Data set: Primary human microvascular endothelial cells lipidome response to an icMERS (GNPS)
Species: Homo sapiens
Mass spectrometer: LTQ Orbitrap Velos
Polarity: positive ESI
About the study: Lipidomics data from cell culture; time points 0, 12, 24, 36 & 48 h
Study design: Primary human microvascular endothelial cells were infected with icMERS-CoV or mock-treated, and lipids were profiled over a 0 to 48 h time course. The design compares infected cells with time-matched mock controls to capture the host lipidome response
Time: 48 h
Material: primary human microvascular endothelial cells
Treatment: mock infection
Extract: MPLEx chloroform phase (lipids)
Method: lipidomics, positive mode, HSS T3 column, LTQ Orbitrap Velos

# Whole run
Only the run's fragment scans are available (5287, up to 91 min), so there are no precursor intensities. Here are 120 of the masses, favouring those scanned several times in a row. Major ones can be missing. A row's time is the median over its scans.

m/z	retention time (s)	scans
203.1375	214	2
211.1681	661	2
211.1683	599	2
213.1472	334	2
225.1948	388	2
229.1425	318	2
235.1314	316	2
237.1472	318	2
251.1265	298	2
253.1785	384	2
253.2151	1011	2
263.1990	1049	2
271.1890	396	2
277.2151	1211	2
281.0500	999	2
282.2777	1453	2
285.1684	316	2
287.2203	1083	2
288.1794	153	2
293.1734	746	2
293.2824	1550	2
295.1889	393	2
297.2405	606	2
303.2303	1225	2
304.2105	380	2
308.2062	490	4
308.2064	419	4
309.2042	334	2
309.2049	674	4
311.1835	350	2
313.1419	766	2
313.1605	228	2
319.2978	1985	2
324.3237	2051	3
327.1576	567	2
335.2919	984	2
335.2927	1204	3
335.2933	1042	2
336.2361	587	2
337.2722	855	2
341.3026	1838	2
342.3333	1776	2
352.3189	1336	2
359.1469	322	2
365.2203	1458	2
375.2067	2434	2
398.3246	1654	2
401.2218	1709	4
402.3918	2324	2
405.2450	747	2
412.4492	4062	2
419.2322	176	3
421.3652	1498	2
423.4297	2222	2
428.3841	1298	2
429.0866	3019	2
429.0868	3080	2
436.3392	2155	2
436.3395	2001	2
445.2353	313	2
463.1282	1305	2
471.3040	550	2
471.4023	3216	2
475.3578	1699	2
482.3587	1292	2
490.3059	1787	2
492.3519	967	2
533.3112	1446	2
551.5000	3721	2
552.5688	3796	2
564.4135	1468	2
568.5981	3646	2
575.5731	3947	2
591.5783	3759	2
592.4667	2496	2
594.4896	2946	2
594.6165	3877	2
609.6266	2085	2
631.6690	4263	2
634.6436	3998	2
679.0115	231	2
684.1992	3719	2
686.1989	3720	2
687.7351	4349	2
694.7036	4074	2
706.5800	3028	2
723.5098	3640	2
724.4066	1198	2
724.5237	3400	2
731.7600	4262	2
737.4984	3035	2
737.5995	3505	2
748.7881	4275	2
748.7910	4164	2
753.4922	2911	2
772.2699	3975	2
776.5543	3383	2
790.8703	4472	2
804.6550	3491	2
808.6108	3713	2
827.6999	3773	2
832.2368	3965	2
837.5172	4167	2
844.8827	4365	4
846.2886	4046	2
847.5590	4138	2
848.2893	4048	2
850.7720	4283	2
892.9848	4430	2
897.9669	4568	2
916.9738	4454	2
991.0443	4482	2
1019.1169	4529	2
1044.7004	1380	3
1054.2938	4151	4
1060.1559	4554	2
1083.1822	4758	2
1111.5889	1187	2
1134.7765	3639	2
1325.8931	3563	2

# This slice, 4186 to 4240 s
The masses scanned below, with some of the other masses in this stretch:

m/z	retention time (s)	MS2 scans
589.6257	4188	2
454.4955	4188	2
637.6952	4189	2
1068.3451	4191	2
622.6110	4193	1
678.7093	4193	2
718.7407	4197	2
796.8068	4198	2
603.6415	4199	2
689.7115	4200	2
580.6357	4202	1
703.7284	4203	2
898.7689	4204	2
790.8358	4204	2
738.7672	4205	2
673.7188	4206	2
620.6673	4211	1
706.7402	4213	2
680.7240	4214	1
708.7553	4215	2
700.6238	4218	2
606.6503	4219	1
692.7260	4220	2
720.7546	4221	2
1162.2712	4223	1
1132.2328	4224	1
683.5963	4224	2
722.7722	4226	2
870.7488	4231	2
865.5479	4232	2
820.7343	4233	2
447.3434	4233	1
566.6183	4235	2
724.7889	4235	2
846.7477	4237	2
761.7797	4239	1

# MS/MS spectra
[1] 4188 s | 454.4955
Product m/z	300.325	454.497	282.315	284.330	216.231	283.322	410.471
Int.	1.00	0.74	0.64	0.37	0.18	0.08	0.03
Ion C30H64NO+, likely [M]+ of C30H64NO; structure open.
Fragment ions:
m/z 216.231 C13H30NO+
m/z 282.315 C19H40N+ loss of C11H24O
m/z 284.330 C19H42N+ loss of C11H22O
m/z 300.325 C19H42NO+ loss of C11H22
m/z 454.497 C30H64NO+ precursor

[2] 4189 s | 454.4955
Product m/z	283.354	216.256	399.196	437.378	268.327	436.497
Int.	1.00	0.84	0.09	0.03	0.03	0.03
Composition C30H64NO+; not identified further. A better scan would help confirm this. Some main peaks are unassigned, so the spectrum may be mixed.

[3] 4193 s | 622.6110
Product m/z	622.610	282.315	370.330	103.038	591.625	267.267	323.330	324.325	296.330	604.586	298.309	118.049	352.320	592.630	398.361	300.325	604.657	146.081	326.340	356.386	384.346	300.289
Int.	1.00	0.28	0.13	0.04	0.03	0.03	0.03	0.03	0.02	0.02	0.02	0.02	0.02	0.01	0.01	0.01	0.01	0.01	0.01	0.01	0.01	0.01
Best ion formula, uncertain: C40H80NO3+. A better scan would help confirm this.
Fragment ions:
m/z 103.038 C4H7O3+
m/z 118.049 C4H8NO3+
m/z 267.267 C18H35O+
m/z 282.315 C19H40N+
m/z 296.330 C20H42N+
m/z 298.309 C19H40NO+
m/z 300.325 C19H42NO+
m/z 323.330 C22H43O+
m/z 324.325 C21H42NO+
m/z 352.320 C22H42NO2+
m/z 370.330 C22H44NO3+
m/z 398.361 C24H48NO3+
m/z 622.610 C40H80NO3+ precursor

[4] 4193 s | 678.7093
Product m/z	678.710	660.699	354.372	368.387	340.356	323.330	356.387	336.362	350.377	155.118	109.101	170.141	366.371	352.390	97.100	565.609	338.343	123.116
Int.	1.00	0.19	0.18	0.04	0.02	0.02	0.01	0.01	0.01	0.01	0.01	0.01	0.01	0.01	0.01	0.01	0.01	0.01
Composition C45H92NO2+; not identified further.
Fragment ions:
m/z 109.101 C8H13+
m/z 323.330 C22H43O+
m/z 336.362 C23H46N+
m/z 340.356 C22H46NO+
m/z 350.377 C24H48N+
m/z 354.372 C23H48NO+
m/z 356.387 C23H50NO+
m/z 366.371 C24H48NO+
m/z 368.387 C24H50NO+
m/z 660.699 C45H90NO+ loss of H2O
m/z 678.710 C45H92NO2+ precursor

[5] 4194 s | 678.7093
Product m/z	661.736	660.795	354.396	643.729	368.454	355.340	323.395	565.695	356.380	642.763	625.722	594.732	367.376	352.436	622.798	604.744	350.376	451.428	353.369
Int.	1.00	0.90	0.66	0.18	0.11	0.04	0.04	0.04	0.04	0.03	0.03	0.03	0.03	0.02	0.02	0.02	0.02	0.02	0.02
Reads as inorganic or metal-containing ion.

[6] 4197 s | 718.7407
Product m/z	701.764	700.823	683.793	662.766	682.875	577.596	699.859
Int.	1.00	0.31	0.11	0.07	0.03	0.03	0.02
Best ion formula, uncertain: C48H96NO2+. A better scan would help confirm this. Some main peaks are unassigned, so the spectrum may be mixed.

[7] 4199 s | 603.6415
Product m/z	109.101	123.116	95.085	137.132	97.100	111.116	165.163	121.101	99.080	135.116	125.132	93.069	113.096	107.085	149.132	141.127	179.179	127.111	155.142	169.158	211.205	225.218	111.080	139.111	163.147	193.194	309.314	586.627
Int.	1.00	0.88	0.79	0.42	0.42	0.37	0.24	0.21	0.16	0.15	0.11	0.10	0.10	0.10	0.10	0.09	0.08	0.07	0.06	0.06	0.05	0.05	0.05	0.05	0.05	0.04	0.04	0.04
Best ion formula, uncertain: C42H83O+. A better scan would help confirm this.
Fragment ions:
m/z 93.069 C7H9+
m/z 95.085 C7H11+
m/z 97.100 C7H13+
m/z 99.080 C6H11O+
m/z 107.085 C8H11+
m/z 109.101 C8H13+
m/z 111.080 C7H11O+
m/z 111.116 C8H15+
m/z 113.096 C7H13O+
m/z 121.101 C9H13+
m/z 123.116 C9H15+
m/z 125.132 C9H17+
m/z 127.111 C8H15O+
m/z 135.116 C10H15+
m/z 137.132 C10H17+
m/z 139.111 C9H15O+
m/z 141.127 C9H17O+
m/z 149.132 C11H17+
m/z 155.142 C10H19O+
m/z 163.147 C12H19+
m/z 165.163 C12H21+
m/z 169.158 C11H21O+
m/z 179.179 C13H23+
m/z 193.194 C14H25+
m/z 211.205 C14H27O+
m/z 309.314 C21H41O+

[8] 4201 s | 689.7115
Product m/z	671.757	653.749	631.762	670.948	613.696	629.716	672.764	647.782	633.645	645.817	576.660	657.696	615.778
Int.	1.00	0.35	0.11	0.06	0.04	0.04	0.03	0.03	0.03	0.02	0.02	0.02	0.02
Reads as inorganic or metal-containing ion.

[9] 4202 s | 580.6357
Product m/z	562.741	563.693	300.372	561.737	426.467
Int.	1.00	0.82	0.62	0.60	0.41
Best ion formula, uncertain: C39H82NO+.

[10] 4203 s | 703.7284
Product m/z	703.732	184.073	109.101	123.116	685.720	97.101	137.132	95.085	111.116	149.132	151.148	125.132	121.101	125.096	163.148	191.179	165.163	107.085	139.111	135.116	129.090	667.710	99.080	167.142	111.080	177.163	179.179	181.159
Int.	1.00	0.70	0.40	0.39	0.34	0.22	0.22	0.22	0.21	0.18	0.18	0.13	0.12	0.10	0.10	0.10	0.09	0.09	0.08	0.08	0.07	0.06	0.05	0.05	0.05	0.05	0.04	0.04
Precursor loses H2O to 685.720. Low-mass fragments fit 165.163 C12H21+, 163.148 C12H19+, 151.148 C11H19+, 149.132 C11H17+, 139.111 C9H15O+, 137.132 C10H17+, 135.116 C10H15+, 125.132 C9H17+, 125.096 C8H13O+, 123.116 C9H15+, 121.101 C9H13+, 111.116 C8H15+, 111.080 C7H11O+, 109.101 C8H13+, 107.085 C8H11+, 97.101 C7H13+, 95.085 C7H11+. No confident formula. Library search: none.

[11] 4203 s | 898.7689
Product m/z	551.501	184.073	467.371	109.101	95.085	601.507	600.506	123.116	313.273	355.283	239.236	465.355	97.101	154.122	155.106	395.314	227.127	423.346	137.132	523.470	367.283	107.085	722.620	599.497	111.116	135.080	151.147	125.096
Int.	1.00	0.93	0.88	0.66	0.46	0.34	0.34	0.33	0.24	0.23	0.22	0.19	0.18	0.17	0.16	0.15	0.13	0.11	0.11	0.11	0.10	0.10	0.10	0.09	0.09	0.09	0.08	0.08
Low-mass fragments fit 155.106 C9H15O2+, 154.122 C9H16NO+, 151.147 C11H19+, 137.132 C10H17+, 135.080 C9H11O+, 125.096 C8H13O+, 123.116 C9H15+, 111.116 C8H15+, 109.101 C8H13+, 107.085 C8H11+, 97.101 C7H13+, 95.085 C7H11+. No confident formula. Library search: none.

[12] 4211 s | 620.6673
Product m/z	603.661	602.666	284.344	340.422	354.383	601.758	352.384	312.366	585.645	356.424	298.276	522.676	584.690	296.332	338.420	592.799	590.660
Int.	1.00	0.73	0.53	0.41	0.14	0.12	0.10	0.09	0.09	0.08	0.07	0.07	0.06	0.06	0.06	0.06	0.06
Best ion formula, uncertain: C42H86NO+. A better scan would help confirm this.

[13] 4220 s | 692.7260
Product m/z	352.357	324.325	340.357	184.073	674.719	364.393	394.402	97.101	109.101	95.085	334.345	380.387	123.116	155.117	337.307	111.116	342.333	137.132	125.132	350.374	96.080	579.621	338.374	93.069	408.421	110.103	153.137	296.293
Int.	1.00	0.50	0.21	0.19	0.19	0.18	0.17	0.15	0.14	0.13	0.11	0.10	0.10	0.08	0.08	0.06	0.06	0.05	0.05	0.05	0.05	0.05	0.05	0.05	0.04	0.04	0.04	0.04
Precursor ion composition C46H94NO2+; no structure assigned.
Fragment ions:
m/z 93.069 C7H9+
m/z 95.085 C7H11+
m/z 96.080 C6H10N+
m/z 97.101 C7H13+
m/z 109.101 C8H13+
m/z 111.116 C8H15+
m/z 123.116 C9H15+
m/z 125.132 C9H17+
m/z 137.132 C10H17+
m/z 324.325 C21H42NO+
m/z 334.345 C23H44N+
m/z 337.307 C22H41O2+
m/z 340.357 C22H46NO+
m/z 352.357 C23H46NO+
m/z 364.393 C25H50N+
m/z 380.387 C25H50NO+
m/z 394.402 C26H52NO+

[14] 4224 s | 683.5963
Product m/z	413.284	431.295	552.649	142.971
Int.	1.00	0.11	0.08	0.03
Best ion formula, uncertain: C42H83O4S+. A better scan would help confirm this. Some main peaks are unassigned, so the spectrum may be mixed.

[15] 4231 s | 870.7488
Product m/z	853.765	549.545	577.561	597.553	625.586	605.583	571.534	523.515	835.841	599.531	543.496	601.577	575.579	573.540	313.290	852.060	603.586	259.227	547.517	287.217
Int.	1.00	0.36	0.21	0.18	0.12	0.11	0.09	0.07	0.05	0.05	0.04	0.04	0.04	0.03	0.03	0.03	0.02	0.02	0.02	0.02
Best ion formula, uncertain: C55H100NO6+. A better scan would help confirm this. Some main peaks are unassigned, so the spectrum may be mixed.

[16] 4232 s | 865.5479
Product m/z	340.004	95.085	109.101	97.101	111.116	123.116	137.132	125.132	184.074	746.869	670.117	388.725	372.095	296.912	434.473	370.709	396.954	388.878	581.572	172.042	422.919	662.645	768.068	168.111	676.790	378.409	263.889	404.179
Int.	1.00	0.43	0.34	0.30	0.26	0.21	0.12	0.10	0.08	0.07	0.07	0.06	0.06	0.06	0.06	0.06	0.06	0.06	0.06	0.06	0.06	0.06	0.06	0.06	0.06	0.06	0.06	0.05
Low-mass fragments fit 137.132 C10H17+, 125.132 C9H17+, 123.116 C9H15+, 111.116 C8H15+, 109.101 C8H13+, 97.101 C7H13+, 95.085 C7H11+. No confident formula. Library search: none.

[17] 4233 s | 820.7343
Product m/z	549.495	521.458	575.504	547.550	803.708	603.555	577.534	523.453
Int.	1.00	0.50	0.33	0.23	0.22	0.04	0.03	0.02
Composition C51H98NO6+; not identified further.

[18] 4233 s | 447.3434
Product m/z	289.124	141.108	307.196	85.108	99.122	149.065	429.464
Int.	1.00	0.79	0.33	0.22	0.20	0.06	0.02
Best ion formula, uncertain: C28H47O4+. A better scan would help confirm this. Some main peaks are unassigned, so the spectrum may be mixed.

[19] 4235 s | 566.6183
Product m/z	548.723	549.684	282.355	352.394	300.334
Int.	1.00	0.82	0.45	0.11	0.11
Composition C38H80NO+; not identified further. A better scan would help confirm this.

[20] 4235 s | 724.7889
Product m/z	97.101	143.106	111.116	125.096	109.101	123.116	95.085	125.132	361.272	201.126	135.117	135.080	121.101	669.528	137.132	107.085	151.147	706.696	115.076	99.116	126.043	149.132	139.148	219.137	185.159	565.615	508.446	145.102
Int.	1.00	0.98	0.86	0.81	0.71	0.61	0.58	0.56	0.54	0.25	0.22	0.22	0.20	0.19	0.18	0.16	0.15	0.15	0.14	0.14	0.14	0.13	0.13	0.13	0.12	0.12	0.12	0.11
Low-mass fragments fit 151.147 C11H19+, 149.132 C11H17+, 143.106 C8H15O2+, 139.148 C10H19+, 137.132 C10H17+, 135.117 C10H15+, 135.080 C9H11O+, 125.132 C9H17+, 125.096 C8H13O+, 123.116 C9H15+, 121.101 C9H13+, 111.116 C8H15+, 109.101 C8H13+, 107.085 C8H11+, 99.116 C7H15+, 97.101 C7H13+, 95.085 C7H11+. No confident formula. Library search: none.

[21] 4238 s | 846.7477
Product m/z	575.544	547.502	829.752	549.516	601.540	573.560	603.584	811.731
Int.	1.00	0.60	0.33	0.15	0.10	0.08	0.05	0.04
Composition C53H100NO6+; not identified further. A better scan would help confirm this.

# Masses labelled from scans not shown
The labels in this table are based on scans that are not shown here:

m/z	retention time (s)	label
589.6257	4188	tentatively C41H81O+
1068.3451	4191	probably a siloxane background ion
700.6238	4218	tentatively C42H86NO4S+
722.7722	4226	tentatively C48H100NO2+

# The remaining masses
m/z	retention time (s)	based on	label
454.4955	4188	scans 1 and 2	probably C30H64NO [M]+
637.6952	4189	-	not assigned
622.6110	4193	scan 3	tentatively C40H80NO3+
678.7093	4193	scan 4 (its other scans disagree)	C45H92NO2+
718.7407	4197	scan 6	tentatively C48H96NO2+ (the spectrum may be mixed)
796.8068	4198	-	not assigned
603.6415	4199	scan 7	tentatively C42H83O+
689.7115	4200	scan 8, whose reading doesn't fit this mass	not assigned
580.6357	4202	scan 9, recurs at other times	tentatively C39H82NO+ (perhaps background, or a peak's tail)
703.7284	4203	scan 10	not assigned
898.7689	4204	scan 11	not assigned
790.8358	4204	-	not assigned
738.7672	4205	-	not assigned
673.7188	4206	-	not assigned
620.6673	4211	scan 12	tentatively C42H86NO+
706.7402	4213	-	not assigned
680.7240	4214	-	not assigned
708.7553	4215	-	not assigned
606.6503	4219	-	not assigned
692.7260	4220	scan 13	C46H94NO2+
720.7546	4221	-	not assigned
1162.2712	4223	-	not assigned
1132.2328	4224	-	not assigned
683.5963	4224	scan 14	tentatively C42H83O4S+ (the spectrum may be mixed)
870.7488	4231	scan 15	tentatively C55H100NO6+ (the spectrum may be mixed)
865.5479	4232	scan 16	not assigned
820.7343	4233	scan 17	probably C51H98NO6+
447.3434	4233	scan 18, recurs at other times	tentatively C28H47O4+ (the spectrum may be mixed) (perhaps background, or a peak's tail)
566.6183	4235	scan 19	probably C38H80NO+
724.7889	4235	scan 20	not assigned
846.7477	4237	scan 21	probably C53H100NO6+
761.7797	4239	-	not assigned